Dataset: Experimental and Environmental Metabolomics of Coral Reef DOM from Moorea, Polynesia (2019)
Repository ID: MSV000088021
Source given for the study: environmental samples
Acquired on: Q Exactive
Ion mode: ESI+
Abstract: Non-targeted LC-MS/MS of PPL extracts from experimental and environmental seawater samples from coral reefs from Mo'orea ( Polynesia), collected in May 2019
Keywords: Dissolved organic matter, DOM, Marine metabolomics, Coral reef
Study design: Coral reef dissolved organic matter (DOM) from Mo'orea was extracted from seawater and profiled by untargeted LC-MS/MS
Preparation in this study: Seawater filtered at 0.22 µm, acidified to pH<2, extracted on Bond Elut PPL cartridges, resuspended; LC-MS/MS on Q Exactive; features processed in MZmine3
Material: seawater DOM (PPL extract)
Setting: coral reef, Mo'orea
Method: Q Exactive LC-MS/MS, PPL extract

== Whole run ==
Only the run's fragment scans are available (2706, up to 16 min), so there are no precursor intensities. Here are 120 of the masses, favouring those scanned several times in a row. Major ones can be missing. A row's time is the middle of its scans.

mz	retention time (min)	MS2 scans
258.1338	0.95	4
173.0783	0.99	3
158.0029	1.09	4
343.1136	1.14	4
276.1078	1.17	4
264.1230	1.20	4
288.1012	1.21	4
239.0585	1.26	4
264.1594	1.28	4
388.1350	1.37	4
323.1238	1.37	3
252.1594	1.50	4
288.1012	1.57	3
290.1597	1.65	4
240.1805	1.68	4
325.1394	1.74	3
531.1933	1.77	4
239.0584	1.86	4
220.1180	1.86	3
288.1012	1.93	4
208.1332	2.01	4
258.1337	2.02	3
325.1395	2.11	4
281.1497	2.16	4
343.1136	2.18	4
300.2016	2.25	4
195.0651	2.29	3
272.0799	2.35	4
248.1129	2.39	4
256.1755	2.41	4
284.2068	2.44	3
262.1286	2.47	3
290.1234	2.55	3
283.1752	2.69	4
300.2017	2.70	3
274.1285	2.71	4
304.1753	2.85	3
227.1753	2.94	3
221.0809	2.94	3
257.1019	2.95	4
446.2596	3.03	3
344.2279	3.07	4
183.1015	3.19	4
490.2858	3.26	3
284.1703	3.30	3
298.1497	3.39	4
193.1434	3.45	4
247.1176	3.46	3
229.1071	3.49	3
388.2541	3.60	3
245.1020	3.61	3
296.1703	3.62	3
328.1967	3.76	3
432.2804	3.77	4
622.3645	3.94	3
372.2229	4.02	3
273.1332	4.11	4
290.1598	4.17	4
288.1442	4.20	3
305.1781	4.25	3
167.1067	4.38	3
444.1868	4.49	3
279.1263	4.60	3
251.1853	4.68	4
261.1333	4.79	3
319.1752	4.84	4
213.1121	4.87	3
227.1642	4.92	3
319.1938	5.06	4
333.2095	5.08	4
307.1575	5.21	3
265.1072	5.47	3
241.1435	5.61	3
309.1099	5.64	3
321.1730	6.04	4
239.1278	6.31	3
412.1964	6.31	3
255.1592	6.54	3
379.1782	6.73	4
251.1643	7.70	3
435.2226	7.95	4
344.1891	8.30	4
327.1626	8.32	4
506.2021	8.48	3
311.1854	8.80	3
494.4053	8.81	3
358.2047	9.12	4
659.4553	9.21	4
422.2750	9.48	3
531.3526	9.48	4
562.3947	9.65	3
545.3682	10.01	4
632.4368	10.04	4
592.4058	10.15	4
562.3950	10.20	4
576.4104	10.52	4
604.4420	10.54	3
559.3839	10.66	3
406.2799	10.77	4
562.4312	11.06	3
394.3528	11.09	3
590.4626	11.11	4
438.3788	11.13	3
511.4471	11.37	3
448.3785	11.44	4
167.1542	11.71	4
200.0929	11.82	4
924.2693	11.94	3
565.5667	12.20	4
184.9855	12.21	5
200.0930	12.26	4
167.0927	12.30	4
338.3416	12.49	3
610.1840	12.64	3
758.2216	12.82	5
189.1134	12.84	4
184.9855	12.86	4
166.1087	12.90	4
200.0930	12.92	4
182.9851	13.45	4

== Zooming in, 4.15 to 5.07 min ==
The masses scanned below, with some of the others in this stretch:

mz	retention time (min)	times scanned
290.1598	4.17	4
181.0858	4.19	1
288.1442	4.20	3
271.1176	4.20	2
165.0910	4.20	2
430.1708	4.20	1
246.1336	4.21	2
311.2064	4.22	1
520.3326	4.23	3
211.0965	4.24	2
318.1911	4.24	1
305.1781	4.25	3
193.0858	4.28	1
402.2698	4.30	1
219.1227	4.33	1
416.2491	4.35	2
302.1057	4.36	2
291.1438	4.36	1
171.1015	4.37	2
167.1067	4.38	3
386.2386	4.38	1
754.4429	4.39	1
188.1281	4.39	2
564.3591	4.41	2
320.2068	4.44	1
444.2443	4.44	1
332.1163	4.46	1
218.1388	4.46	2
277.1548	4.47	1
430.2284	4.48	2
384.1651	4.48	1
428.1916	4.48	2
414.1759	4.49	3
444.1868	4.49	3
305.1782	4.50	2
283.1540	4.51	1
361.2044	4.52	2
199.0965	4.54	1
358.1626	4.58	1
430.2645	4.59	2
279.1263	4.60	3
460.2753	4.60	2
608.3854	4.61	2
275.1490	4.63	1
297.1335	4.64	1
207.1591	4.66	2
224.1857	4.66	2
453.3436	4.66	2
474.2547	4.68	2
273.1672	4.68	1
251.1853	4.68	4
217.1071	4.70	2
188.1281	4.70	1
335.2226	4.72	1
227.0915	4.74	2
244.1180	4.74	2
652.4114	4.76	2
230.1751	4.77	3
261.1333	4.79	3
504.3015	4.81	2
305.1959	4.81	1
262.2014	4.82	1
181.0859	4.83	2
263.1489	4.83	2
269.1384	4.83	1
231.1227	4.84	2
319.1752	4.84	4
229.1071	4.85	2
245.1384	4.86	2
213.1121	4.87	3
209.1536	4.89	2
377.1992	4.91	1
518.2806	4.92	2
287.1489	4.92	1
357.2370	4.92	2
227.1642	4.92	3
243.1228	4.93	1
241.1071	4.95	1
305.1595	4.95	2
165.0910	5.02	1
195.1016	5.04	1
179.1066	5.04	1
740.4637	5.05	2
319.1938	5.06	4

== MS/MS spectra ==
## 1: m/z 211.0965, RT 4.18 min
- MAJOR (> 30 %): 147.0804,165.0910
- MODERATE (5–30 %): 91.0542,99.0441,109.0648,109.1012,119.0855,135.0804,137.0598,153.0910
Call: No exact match. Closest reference: Hydroxyphenyllactic acid, O=C(O)C(O)Cc1ccc(O)cc1 ([M+H]+ 183.0652), shifted by +28.0313 (+C2H4). (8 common, 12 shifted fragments) Likely C11H14O4, observed as [M+H]+. The link is tentative.
Peaks:
  91.0542 C7H7+
  109.0648 C7H9O+
  109.1012 C8H13+
  119.0855 C9H11+ (loss of C2H4O4)
  135.0804 C9H11O+ (loss of C2H4O3)
  137.0598 C8H9O2+ (loss of C3H6O2)
  147.0804 C10H11O+ (loss of CH2O2 + H2O)
  165.0910 C10H13O2+ (loss of CH2O2)

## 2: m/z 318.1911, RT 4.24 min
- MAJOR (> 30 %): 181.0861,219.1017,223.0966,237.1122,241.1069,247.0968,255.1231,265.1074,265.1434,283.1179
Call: Likely calcium adduct ion: CaC10H31N4O3Na+.

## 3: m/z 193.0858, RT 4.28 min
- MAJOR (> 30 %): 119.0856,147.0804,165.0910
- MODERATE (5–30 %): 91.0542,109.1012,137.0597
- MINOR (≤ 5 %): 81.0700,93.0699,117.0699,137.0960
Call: Comes out with scan 1, and together they fit one molecule, C11H14O4, as [M+H]+ there and [M+H-H2O]+ here. The ion is then C11H13O3+.
Peaks:
  91.0542 C7H7+
  109.1012 C8H13+ (loss of C3O3)
  119.0856 C9H11+ (loss of C2H2O3)
  137.0597 C8H9O2+ (loss of C3H4O)
  137.0960 C9H13O+ (loss of C2O2)
  147.0804 C10H11O+ (loss of CH2O2)
  165.0910 C10H13O2+ (loss of CO)

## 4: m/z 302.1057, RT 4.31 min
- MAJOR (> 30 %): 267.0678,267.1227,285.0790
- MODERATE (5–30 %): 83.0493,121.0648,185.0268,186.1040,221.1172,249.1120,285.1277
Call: Losses from the precursor: NH3 to 285.0790, H2O + NH3 to 267.0678. Fragments with one fitting formula: 121.0648 C8H9O+, 83.0493 C5H7O+.

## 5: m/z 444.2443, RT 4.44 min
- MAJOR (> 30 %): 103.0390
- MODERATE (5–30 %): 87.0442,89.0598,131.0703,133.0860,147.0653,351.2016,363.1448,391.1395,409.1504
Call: C18H38NO11+; most likely C18H34O11 as [M+NH4]+. No structure assigned.
Peaks:
  87.0442 C4H7O2+
  89.0598 C4H9O2+
  103.0390 C4H7O3+
  131.0703 C6H11O3+
  133.0860 C6H13O3+
  147.0653 C6H11O4+
  351.2016 C16H31O8+ (loss of C2H7NO3)
Structure candidates for C18H34O11 [M+NH4]+, most likely first:
  COC(=O)CCOCCOCCOCCOCCOCCOCCOCC(=O)O 7%
  CC(=O)OCCOCCOCCOCCOCCOCCOCCOCC(=O)O 3%
  other 90%

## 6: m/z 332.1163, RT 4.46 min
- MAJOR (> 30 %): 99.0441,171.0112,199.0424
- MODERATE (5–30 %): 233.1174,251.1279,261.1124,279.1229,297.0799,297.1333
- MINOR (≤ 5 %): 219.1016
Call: Tentative composition C14H22NO6S+.
Peaks:
  99.0441 C5H7O2+
  171.0112 C7H7O3S+
  199.0424 C9H11O3S+
  219.1016 C13H15O3+
  233.1174 C14H17O3+
  251.1279 C14H19O4+ (loss of H3NO2S)
  297.0799 C14H17O5S+ (loss of H2O + NH3)

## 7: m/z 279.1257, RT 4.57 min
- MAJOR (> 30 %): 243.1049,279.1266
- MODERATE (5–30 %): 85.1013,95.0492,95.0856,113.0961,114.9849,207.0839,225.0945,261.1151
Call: Tentative composition C12H23O5S+.
Peaks:
  85.1013 C6H13+
  95.0492 C6H7O+
  95.0856 C7H11+
  113.0961 C7H13O+
  114.9849 C4H3O2S+
  207.0839 C12H15OS+
  225.0945 C12H17O2S+ (loss of 3 H2O)
  243.1049 C12H19O3S+ (loss of 2 H2O)
  261.1151 C12H21O4S+ (loss of H2O)
  279.1266 C12H23O5S+ precursor

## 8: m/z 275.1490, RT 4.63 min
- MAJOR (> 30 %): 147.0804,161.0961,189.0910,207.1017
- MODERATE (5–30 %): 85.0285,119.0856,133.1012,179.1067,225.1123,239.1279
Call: C13H23O6+; most likely C13H22O6 as [M+H]+. No structure assigned.
Peaks:
  85.0285 C4H5O2+
  119.0856 C9H11+
  133.1012 C10H13+
  147.0804 C10H11O+
  161.0961 C11H13O+
  179.1067 C11H15O2+
  189.0910 C12H13O2+
  207.1017 C12H15O3+
  225.1123 C12H17O4+
  239.1279 C13H19O4+ (loss of 2 H2O)

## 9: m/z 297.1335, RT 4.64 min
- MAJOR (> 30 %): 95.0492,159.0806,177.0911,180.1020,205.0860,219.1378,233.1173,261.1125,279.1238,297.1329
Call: C15H21O6+; most likely C15H20O6 as [M+H]+. No structure assigned.
Peaks:
  95.0492 C6H7O+
  159.0806 C11H11O+
  177.0911 C11H13O2+
  205.0860 C12H13O3+ (loss of C3H8O3)
  219.1378 C14H19O2+ (loss of CH2O4)
  233.1173 C14H17O3+ (loss of CH2O2 + H2O)
  261.1125 C15H17O4+ (loss of 2 H2O)
  279.1238 C15H19O5+ (loss of H2O)
  297.1329 C15H21O6+ precursor

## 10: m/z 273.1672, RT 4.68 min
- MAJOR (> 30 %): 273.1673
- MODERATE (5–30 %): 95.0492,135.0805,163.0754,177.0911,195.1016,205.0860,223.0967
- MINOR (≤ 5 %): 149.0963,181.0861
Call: Composition C12H26NaO5+; not identified further. This ion alone may not settle the call.

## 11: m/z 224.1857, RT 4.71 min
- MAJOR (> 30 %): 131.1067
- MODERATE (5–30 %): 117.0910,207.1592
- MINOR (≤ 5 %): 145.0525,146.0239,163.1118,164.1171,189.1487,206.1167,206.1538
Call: C10H26NO4+; most likely C10H22O4 as [M+NH4]+. No structure assigned. Class: Organooxygen compounds.
Peaks:
  117.0910 C6H13O2+
  131.1067 C7H15O2+
  207.1592 C10H23O4+ (loss of NH3)
Structure candidates for C10H22O4 [M+NH4]+, most likely first:
  COCC(C)OCC(C)OCC(C)O 8%
  3-[3-(3-methoxypropoxy)propoxy]propan-1-ol, COCCCOCCCOCCCO 7%
  1-[1-(2-methoxypropoxy)propan-2-yloxy]propan-2-ol, COC(C)COCC(C)OCC(C)O 7%
  1-[2-(2-methoxypropoxy)propoxy]propan-2-ol, COC(C)COC(C)COCC(C)O 3%
  other 75%

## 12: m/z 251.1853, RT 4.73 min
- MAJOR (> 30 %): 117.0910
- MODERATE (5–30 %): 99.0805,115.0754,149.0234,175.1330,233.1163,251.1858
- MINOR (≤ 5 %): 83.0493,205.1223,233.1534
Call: C12H27O5+; most likely C12H26O5 as [M+H]+. No structure assigned. Class: Organooxygen compounds.
Peaks:
  99.0805 C6H11O+
  115.0754 C6H11O2+
  117.0910 C6H13O2+
  175.1330 C9H19O3+ (loss of C3H8O2)
  251.1858 C12H27O5+ precursor

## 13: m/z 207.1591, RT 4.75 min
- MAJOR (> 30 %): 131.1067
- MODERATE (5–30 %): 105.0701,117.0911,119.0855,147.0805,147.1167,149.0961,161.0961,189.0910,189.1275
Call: Elutes with scan 11, and together they fit one molecule, C10H22O4, as [M+NH4]+ there and [M+H]+ here. So this ion is probably C10H23O4+.
Peaks:
  105.0701 C8H9+
  117.0911 C6H13O2+ (loss of C4H10O2)
  119.0855 C9H11+
  131.1067 C7H15O2+ (loss of C3H8O2)

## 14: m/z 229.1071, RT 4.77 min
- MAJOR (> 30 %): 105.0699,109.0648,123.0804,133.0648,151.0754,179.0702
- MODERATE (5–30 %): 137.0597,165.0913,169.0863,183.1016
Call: Composition C11H17O5+; not identified further.
Peaks:
  105.0699 C8H9+
  109.0648 C7H9O+
  123.0804 C8H11O+
  133.0648 C9H9O+
  137.0597 C8H9O2+ (loss of C3H8O3)
  151.0754 C9H11O2+ (loss of C2H6O3)
  165.0913 C10H13O2+ (loss of CH2O2 + H2O)
  169.0863 C9H13O3+ (loss of C2H4O2)
  179.0702 C10H11O3+
  183.1016 C10H15O3+ (loss of CH2O2)

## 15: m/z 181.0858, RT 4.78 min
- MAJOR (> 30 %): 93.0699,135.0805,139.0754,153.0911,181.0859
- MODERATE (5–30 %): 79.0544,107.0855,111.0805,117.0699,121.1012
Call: Composition C10H13O3+; not identified further.
Peaks:
  79.0544 C6H7+
  93.0699 C7H9+ (loss of C3H4O3)
  107.0855 C8H11+ (loss of C2H2O3)
  111.0805 C7H11O+ (loss of C3H2O2)
  117.0699 C9H9+ (loss of CH2O2 + H2O)
  135.0805 C9H11O+ (loss of CH2O2)
  139.0754 C8H11O2+ (loss of C2H2O)
  153.0911 C9H13O2+ (loss of CO)
  181.0859 C10H13O3+ precursor

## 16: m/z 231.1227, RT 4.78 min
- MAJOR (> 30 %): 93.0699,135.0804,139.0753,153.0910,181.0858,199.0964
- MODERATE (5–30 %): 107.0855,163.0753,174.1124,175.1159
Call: C11H19O5+; most likely C11H18O5 as [M+H]+. No structure assigned.
Peaks:
  93.0699 C7H9+
  107.0855 C8H11+
  135.0804 C9H11O+
  139.0753 C8H11O2+ (loss of C3H8O3)
  153.0910 C9H13O2+ (loss of C2H6O3)
  163.0753 C10H11O2+
  181.0858 C10H13O3+
  199.0964 C10H15O4+ (loss of CH4O)

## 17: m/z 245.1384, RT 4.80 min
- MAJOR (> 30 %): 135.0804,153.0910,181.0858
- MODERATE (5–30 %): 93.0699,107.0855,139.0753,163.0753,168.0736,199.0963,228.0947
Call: C12H21O5+; most likely C12H20O5 as [M+H]+. No structure assigned.
Peaks:
  93.0699 C7H9+
  107.0855 C8H11+
  135.0804 C9H11O+
  139.0753 C8H11O2+
  153.0910 C9H13O2+ (loss of C3H8O3)
  163.0753 C10H11O2+
  181.0858 C10H13O3+
  199.0963 C10H15O4+ (loss of C2H6O)

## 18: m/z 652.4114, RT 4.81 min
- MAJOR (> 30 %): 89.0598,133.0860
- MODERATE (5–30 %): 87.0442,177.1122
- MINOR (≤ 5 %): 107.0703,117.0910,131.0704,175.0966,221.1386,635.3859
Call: Formula C28H58O15, ion [M+NH4]+. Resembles HO-PEG14-OH (OCCOCCOCCOCCOCCOCCOCCOCCOCCOCCOCCOCCOCCOCCO) but not peak for peak; possibly an isomer.
Peaks:
  87.0442 C4H7O2+
  89.0598 C4H9O2+
  117.0910 C6H13O2+
  131.0704 C6H11O3+
  133.0860 C6H13O3+
  175.0966 C8H15O4+
  177.1122 C8H17O4+
  221.1386 C10H21O5+
  635.3859 C28H59O15+ (loss of NH3)

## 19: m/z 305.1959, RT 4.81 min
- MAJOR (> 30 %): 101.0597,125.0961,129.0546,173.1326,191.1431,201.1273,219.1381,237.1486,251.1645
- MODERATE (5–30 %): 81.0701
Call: C15H29O6+; most likely C15H28O6 as [M+H]+. No structure assigned.
Peaks:
  81.0701 C6H9+
  101.0597 C5H9O2+
  125.0961 C8H13O+
  129.0546 C6H9O3+
  173.1326 C13H17+
  191.1431 C13H19O+
  201.1273 C14H17O+
  219.1381 C14H19O2+
  237.1486 C14H21O3+
  251.1645 C15H23O3+ (loss of 3 H2O)

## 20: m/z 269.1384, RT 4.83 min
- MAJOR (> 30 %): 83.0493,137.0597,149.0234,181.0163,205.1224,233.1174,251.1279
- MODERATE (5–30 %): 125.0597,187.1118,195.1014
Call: Losses from the precursor: H2O to 251.1279, 2 H2O to 233.1174, CH2O2 + H2O to 205.1224. Ranked ion formulas (unconfirmed): C14H21O5+, score 0.95. Under C14H21O5+: fragment formulas: 251.1279 C14H19O4+, 233.1174 C14H17O3+, 205.1224 C13H17O2+, 195.1014 C11H15O3+, 187.1118 C13H15O+, 137.0597 C8H9O2+, 125.0597 C7H9O2+, 83.0493 C5H7O+. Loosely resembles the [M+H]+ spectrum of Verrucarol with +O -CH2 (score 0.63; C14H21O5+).

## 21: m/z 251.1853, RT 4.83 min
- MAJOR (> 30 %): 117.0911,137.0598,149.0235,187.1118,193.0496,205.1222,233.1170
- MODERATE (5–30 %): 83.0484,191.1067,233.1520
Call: C12H27O5+; most likely C12H26O5 as [M+H]+. No structure assigned. Some main peaks are unassigned, so the spectrum may be mixed.

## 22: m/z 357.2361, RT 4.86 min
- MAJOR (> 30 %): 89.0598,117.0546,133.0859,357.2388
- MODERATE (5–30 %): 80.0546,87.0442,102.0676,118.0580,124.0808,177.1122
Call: Fragments with one fitting formula: 133.0859 C6H13O3+, 117.0546 C5H9O3+, 89.0598 C4H9O2+, 87.0442 C4H7O2+.

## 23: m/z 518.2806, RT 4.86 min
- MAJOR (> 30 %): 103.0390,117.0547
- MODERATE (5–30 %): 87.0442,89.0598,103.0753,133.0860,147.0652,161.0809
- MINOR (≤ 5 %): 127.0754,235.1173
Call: [M+NH4]+ of C21H40O13; best candidate, uncertain: COC(=O)COCCOCCOCCOCCOCCOCCOCCOCCOCC(=O)O.
Peaks:
  87.0442 C4H7O2+
  89.0598 C4H9O2+
  103.0390 C4H7O3+
  103.0753 C5H11O2+
  117.0547 C5H9O3+
  133.0860 C6H13O3+
  147.0652 C6H11O4+
  161.0809 C7H13O4+
Structure candidates for C21H40O13 [M+NH4]+, most likely first:
  COC(=O)COCCOCCOCCOCCOCCOCCOCCOCCOCC(=O)O 67%
  other 33%

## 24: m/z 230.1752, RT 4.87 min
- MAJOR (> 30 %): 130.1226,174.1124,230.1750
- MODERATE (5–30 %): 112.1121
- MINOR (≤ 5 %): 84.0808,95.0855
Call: Likely Icaridin, CCC(C)OC(=O)N1CCCCC1CCO (C12H23NO3, [M+H]+). Class: Piperidines.
Peaks:
  112.1121 C7H14N+
  130.1226 C7H16NO+ (piece *N1CCCCC1CCO)
  174.1124 C8H16NO3+ (piece *OC(=O)N1CCCCC1CCO)
  230.1750 C12H24NO3+ precursor
Structure candidates for C12H23NO3 [M+H]+, most likely first:
  Icaridin, CCC(C)OC(=O)N1CCCCC1CCO 81%
  other 19%

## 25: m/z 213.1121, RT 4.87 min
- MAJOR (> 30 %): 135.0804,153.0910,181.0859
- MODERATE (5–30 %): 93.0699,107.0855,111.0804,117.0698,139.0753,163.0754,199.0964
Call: Elutes with scan 16, and the two masses fit one molecule, C11H18O5, as [M+H]+ there and [M+H-H2O]+ here. The ion is then C11H17O4+.
Peaks:
  93.0699 C7H9+
  107.0855 C8H11+
  111.0804 C7H11O+
  117.0698 C9H9+
  135.0804 C9H11O+ (loss of C2H6O3)
  139.0753 C8H11O2+ (loss of C3H6O2)
  153.0910 C9H13O2+ (loss of C2H4O2)
  163.0754 C10H11O2+
  181.0859 C10H13O3+ (loss of CH4O)
  199.0964 C10H15O4+ (loss of CH2)

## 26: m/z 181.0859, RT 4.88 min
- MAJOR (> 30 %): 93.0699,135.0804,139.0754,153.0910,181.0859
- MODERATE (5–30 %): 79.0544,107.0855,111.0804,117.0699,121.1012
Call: Composition C10H13O3+; not identified further.
Peaks:
  79.0544 C6H7+
  93.0699 C7H9+ (loss of C3H4O3)
  107.0855 C8H11+ (loss of C2H2O3)
  111.0804 C7H11O+ (loss of C3H2O2)
  117.0699 C9H9+ (loss of CH2O2 + H2O)
  135.0804 C9H11O+ (loss of CH2O2)
  139.0754 C8H11O2+ (loss of C2H2O)
  153.0910 C9H13O2+ (loss of CO)
  181.0859 C10H13O3+ precursor

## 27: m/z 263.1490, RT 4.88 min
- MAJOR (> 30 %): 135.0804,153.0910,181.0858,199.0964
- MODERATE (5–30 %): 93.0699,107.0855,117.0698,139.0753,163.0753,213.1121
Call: C12H23O6+; most likely C12H22O6 as [M+H]+. No structure assigned.
Peaks:
  93.0699 C7H9+
  107.0855 C8H11+
  117.0698 C9H9+
  135.0804 C9H11O+
  139.0753 C8H11O2+
  153.0910 C9H13O2+
  163.0753 C10H11O2+
  181.0858 C10H13O3+
  199.0964 C10H15O4+
  213.1121 C11H17O4+

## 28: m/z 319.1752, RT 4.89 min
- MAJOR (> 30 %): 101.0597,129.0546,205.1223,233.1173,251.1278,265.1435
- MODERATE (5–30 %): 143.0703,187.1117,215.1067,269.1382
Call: C15H27O7+; most likely C15H26O7 as [M+H]+. No structure assigned.
Peaks:
  101.0597 C5H9O2+
  129.0546 C6H9O3+
  143.0703 C7H11O3+
  187.1117 C13H15O+
  205.1223 C13H17O2+
  215.1067 C14H15O2+
  233.1173 C14H17O3+
  251.1278 C14H19O4+
  265.1435 C15H21O4+ (loss of 3 H2O)
  269.1382 C14H21O5+

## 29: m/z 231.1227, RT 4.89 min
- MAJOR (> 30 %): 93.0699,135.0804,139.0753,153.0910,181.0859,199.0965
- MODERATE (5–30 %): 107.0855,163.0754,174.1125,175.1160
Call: C11H19O5+; most likely C11H18O5 as [M+H]+. No structure assigned.
Peaks:
  93.0699 C7H9+
  107.0855 C8H11+
  135.0804 C9H11O+
  139.0753 C8H11O2+ (loss of C3H8O3)
  153.0910 C9H13O2+ (loss of C2H6O3)
  163.0754 C10H11O2+
  181.0859 C10H13O3+
  199.0965 C10H15O4+ (loss of CH4O)

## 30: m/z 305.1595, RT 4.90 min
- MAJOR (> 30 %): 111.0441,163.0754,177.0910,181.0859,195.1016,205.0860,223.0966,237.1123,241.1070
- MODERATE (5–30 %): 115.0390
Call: C14H25O7+; most likely C14H24O7 as [M+H]+. No structure assigned.
Peaks:
  111.0441 C6H7O2+
  115.0390 C5H7O3+
  163.0754 C10H11O2+
  177.0910 C11H13O2+
  195.1016 C11H15O3+
  205.0860 C12H13O3+
  223.0966 C12H15O4+
  237.1123 C13H17O4+
  241.1070 C12H17O5+

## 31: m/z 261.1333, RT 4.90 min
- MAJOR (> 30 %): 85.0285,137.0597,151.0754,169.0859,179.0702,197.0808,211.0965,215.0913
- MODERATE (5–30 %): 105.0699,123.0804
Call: C12H21O6+; most likely C12H20O6 as [M+H]+. No structure assigned.
Peaks:
  85.0285 C4H5O2+
  105.0699 C8H9+
  123.0804 C8H11O+
  137.0597 C8H9O2+
  151.0754 C9H11O2+
  169.0859 C9H13O3+ (loss of C3H8O3)
  179.0702 C10H11O3+
  197.0808 C10H13O4+
  211.0965 C11H15O4+
  215.0913 C10H15O5+ (loss of C2H6O)

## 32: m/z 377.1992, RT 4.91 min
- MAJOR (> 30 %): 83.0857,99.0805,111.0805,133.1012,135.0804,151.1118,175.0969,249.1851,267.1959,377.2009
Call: Fragments with one fitting formula: 151.1118 C10H15O+, 135.0804 C9H11O+, 133.1012 C10H13+, 111.0805 C7H11O+, 99.0805 C6H11O+, 83.0857 C6H11+. Ranked ion formulas (unconfirmed): C18H33O6S+, score 0.35; C20H30N2O3P+, score 0.10.

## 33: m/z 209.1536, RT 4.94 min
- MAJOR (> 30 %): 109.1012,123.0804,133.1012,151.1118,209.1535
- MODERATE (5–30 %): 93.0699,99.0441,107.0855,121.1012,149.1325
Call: Composition C13H21O2+; not identified further.
Peaks:
  93.0699 C7H9+
  99.0441 C5H7O2+
  107.0855 C8H11+
  109.1012 C8H13+
  123.0804 C8H11O+ (loss of C5H10O)
  133.1012 C10H13+ (loss of C3H8O2)
  149.1325 C11H17+ (loss of C2H4O2)
  151.1118 C10H15O+ (loss of C3H6O)
  209.1535 C13H21O2+ precursor

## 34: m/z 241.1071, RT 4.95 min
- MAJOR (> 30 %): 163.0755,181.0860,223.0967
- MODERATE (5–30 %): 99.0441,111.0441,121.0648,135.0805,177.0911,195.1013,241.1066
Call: Composition C12H17O5+; not identified further.
Peaks:
  99.0441 C5H7O2+
  111.0441 C6H7O2+
  121.0648 C8H9O+
  135.0805 C9H11O+
  163.0755 C10H11O2+ (loss of C2H6O3)
  177.0911 C11H13O2+ (loss of CH2O2 + H2O)
  181.0860 C10H13O3+ (loss of C2H4O2)
  195.1013 C11H15O3+ (loss of CH2O2)
  223.0967 C12H15O4+ (loss of H2O)
  241.1066 C12H17O5+ precursor

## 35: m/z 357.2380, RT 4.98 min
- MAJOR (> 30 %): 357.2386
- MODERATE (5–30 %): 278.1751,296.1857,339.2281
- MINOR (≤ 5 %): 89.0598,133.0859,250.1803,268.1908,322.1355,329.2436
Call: Composition C18H33N2O5+; not identified further.
Peaks:
  250.1803 C15H24NO2+
  268.1908 C15H26NO3+ (loss of C3H7NO2)
  278.1751 C16H24NO3+
  296.1857 C16H26NO4+ (loss of C2H7NO)
  329.2436 C17H33N2O4+ (loss of CO)
  339.2281 C18H31N2O4+ (loss of H2O)
  357.2386 C18H33N2O5+ precursor

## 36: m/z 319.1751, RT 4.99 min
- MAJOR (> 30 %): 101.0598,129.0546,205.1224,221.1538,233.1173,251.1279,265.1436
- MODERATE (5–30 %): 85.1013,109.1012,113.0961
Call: Tentative composition C15H27O7+.
Peaks:
  85.1013 C6H13+
  101.0598 C5H9O2+
  109.1012 C8H13+
  113.0961 C7H13O+
  129.0546 C6H9O3+
  205.1224 C13H17O2+
  221.1538 C14H21O2+
  233.1173 C14H17O3+
  251.1279 C14H19O4+
  265.1436 C15H21O4+ (loss of 3 H2O)

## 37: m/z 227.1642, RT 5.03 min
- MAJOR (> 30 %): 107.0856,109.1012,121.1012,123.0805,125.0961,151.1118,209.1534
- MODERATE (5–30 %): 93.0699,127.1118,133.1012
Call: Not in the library, but it fragments like 7-methylidene-10-oxo-4-propan-2-ylundec-5-enoic acid (C=C(C=CC(CCC(=O)O)C(C)C)CCC(C)=O) offset by -26.0157 = -C2H2. (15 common, 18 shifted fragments) That gives C13H22O3 ([M+H]+). Treat the relationship as a lead only.
Peaks:
  93.0699 C7H9+
  107.0856 C8H11+
  109.1012 C8H13+
  123.0805 C8H11O+
  127.1118 C8H15O+
  133.1012 C10H13+
  151.1118 C10H15O+ (loss of C3H8O2)
  209.1534 C13H21O2+ (loss of H2O)

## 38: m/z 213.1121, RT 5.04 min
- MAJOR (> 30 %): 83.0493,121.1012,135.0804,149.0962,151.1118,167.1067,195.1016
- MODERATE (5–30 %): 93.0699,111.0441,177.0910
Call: This mass peaks at the same time as that of scan 16, and the two masses fit one molecule, C11H18O5, as [M+H]+ there and [M+H-H2O]+ here. So this ion is probably C11H17O4+.
Peaks:
  83.0493 C5H7O+
  93.0699 C7H9+
  111.0441 C6H7O2+
  135.0804 C9H11O+ (loss of C2H6O3)
  149.0962 C10H13O+ (loss of CH2O2 + H2O)
  151.1118 C10H15O+ (loss of CH2O3)
  167.1067 C10H15O2+ (loss of CH2O2)
  177.0910 C11H13O2+ (loss of 2 H2O)
  195.1016 C11H15O3+ (loss of H2O)

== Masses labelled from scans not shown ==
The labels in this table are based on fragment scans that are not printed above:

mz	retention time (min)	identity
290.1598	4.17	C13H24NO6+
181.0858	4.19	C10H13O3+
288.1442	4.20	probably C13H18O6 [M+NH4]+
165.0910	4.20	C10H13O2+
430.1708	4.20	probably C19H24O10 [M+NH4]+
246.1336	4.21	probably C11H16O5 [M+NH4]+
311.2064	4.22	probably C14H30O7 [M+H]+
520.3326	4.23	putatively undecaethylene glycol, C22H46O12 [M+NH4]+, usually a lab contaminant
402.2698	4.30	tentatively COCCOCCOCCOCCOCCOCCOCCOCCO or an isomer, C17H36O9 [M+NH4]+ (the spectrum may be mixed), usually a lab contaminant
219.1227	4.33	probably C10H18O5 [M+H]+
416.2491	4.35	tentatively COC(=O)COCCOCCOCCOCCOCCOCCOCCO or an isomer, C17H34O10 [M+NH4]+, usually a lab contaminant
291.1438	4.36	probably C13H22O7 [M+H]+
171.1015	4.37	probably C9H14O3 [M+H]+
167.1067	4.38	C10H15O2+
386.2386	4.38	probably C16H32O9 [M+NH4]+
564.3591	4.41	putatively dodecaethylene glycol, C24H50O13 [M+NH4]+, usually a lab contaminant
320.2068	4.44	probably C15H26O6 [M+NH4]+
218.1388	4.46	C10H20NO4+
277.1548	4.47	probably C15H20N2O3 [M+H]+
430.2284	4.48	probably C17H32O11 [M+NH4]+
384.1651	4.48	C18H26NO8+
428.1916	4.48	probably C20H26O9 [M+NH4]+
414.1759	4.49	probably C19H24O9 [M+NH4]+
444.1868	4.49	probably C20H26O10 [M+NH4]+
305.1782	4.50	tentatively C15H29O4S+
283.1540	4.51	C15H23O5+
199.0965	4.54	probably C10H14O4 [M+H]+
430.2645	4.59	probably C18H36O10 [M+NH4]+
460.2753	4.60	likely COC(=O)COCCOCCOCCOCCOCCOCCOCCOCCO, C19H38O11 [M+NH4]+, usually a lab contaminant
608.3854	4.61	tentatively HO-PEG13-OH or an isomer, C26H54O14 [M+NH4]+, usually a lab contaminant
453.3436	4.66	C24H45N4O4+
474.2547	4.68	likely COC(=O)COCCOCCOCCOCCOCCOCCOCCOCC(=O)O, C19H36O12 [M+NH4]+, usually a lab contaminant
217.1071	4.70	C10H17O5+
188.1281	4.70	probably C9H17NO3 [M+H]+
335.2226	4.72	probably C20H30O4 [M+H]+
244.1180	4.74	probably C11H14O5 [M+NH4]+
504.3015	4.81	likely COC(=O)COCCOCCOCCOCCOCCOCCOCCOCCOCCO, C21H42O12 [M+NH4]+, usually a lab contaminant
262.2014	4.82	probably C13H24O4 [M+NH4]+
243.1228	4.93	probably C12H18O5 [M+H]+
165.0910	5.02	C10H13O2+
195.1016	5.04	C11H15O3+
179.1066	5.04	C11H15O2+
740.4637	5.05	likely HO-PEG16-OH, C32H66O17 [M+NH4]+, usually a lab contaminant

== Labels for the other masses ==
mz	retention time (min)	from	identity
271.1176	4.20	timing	probably [M+H]+ of the molecule that gives 288.1442 (C13H18O6)
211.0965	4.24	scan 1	probably C11H14O4 [M+H]+
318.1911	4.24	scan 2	probably a calcium adduct ion
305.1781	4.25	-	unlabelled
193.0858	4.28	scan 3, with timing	probably [M+H-H2O]+ of the molecule that gives 211.0965 (C11H14O4)
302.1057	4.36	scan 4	unlabelled
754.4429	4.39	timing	probably [2M+NH4]+ of the molecule that gives 386.2386 (C16H32O9)
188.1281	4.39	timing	probably [M+NH4]+ of the molecule that gives 171.1015 (C9H14O3)
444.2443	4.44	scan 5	probably C18H34O11 [M+NH4]+
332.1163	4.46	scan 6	tentatively C14H22NO6S+
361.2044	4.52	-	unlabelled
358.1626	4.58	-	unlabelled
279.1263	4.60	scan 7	tentatively C12H23O5S+
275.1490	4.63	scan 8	probably C13H22O6 [M+H]+
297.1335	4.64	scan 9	probably C15H20O6 [M+H]+
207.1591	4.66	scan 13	probably C10H22O4 [M+H]+
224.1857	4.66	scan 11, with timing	probably [M+NH4]+ of the molecule that gives 207.1591 (C10H22O4)
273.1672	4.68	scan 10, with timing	probably [M+Na]+ of the molecule that gives 251.1853 (C12H26O5)
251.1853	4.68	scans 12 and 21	probably C12H26O5 [M+H]+
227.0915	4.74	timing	probably [M+H]+ of the molecule that gives 244.1180 (C11H14O5)
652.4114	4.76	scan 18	tentatively HO-PEG14-OH or an isomer, C28H58O15 [M+NH4]+, usually a lab contaminant
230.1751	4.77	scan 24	likely Icaridin, C12H23NO3 [M+H]+
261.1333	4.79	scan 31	probably C12H20O6 [M+H]+
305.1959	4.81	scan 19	probably C15H28O6 [M+H]+
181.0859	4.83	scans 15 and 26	C10H13O3+
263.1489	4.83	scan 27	probably C12H22O6 [M+H]+
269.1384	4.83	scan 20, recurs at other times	unlabelled (perhaps background, or a peak's tail)
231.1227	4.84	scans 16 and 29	probably C11H18O5 [M+H]+
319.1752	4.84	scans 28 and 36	probably C15H26O7 [M+H]+
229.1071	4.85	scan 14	C11H17O5+
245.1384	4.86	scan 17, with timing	probably [M+H-H2O]+ of the molecule that gives 263.1489 (C12H22O6)
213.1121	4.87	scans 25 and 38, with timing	probably [M+H-H2O]+ of the molecule that gives 231.1227 (C11H18O5)
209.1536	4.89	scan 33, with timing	probably [M+H-H2O]+ of the molecule that gives 227.1642 (C13H22O3)
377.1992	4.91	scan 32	unlabelled
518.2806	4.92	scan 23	tentatively COC(=O)COCCOCCOCCOCCOCCOCCOCCOCCOCC(=O)O, C21H40O13 [M+NH4]+, usually a lab contaminant
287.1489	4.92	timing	probably [M+H-H2O]+ of the molecule that gives 305.1595 (C14H24O7)
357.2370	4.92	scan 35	C18H33N2O5+
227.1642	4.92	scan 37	probably C13H22O3 [M+H]+
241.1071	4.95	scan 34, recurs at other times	C12H17O5+ (perhaps background, or a peak's tail)
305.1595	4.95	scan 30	probably C14H24O7 [M+H]+
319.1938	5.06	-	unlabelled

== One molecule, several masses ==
- At 4.20 min, 2 masses probably come from one molecule, C13H18O6: 288.1442 [M+NH4]+ and 271.1176 [M+H]+.
- At 4.24 min, 2 masses probably come from one molecule, C11H14O4: 211.0965 [M+H]+ and 193.0858 [M+H-H2O]+.
- At 4.37 min, 2 masses probably come from one molecule, C9H14O3: 171.1015 [M+H]+ and 188.1281 [M+NH4]+.
- At 4.38 min, 2 masses probably come from one molecule, C16H32O9: 386.2386 [M+NH4]+ and 754.4429 [2M+NH4]+.
- At 4.66 min, 2 masses probably come from one molecule, C10H22O4: 207.1591 [M+H]+ and 224.1857 [M+NH4]+.
- At 4.68 min, 2 masses probably come from one molecule, C12H26O5: 251.1853 [M+H]+ and 273.1672 [M+Na]+.
- At 4.74 min, 2 masses probably come from one molecule, C11H14O5: 244.1180 [M+NH4]+ and 227.0915 [M+H]+.
- At 4.83 min, 2 masses probably come from one molecule, C12H22O6: 263.1489 [M+H]+ and 245.1384 [M+H-H2O]+.
- At 4.84 min, 2 masses probably come from one molecule, C11H18O5: 231.1227 [M+H]+ and 213.1121 [M+H-H2O]+.
- At 4.92 min, 2 masses probably come from one molecule, C13H22O3: 227.1642 [M+H]+ and 209.1536 [M+H-H2O]+.
- At 4.95 min, 2 masses probably come from one molecule, C14H24O7: 305.1595 [M+H]+ and 287.1489 [M+H-H2O]+.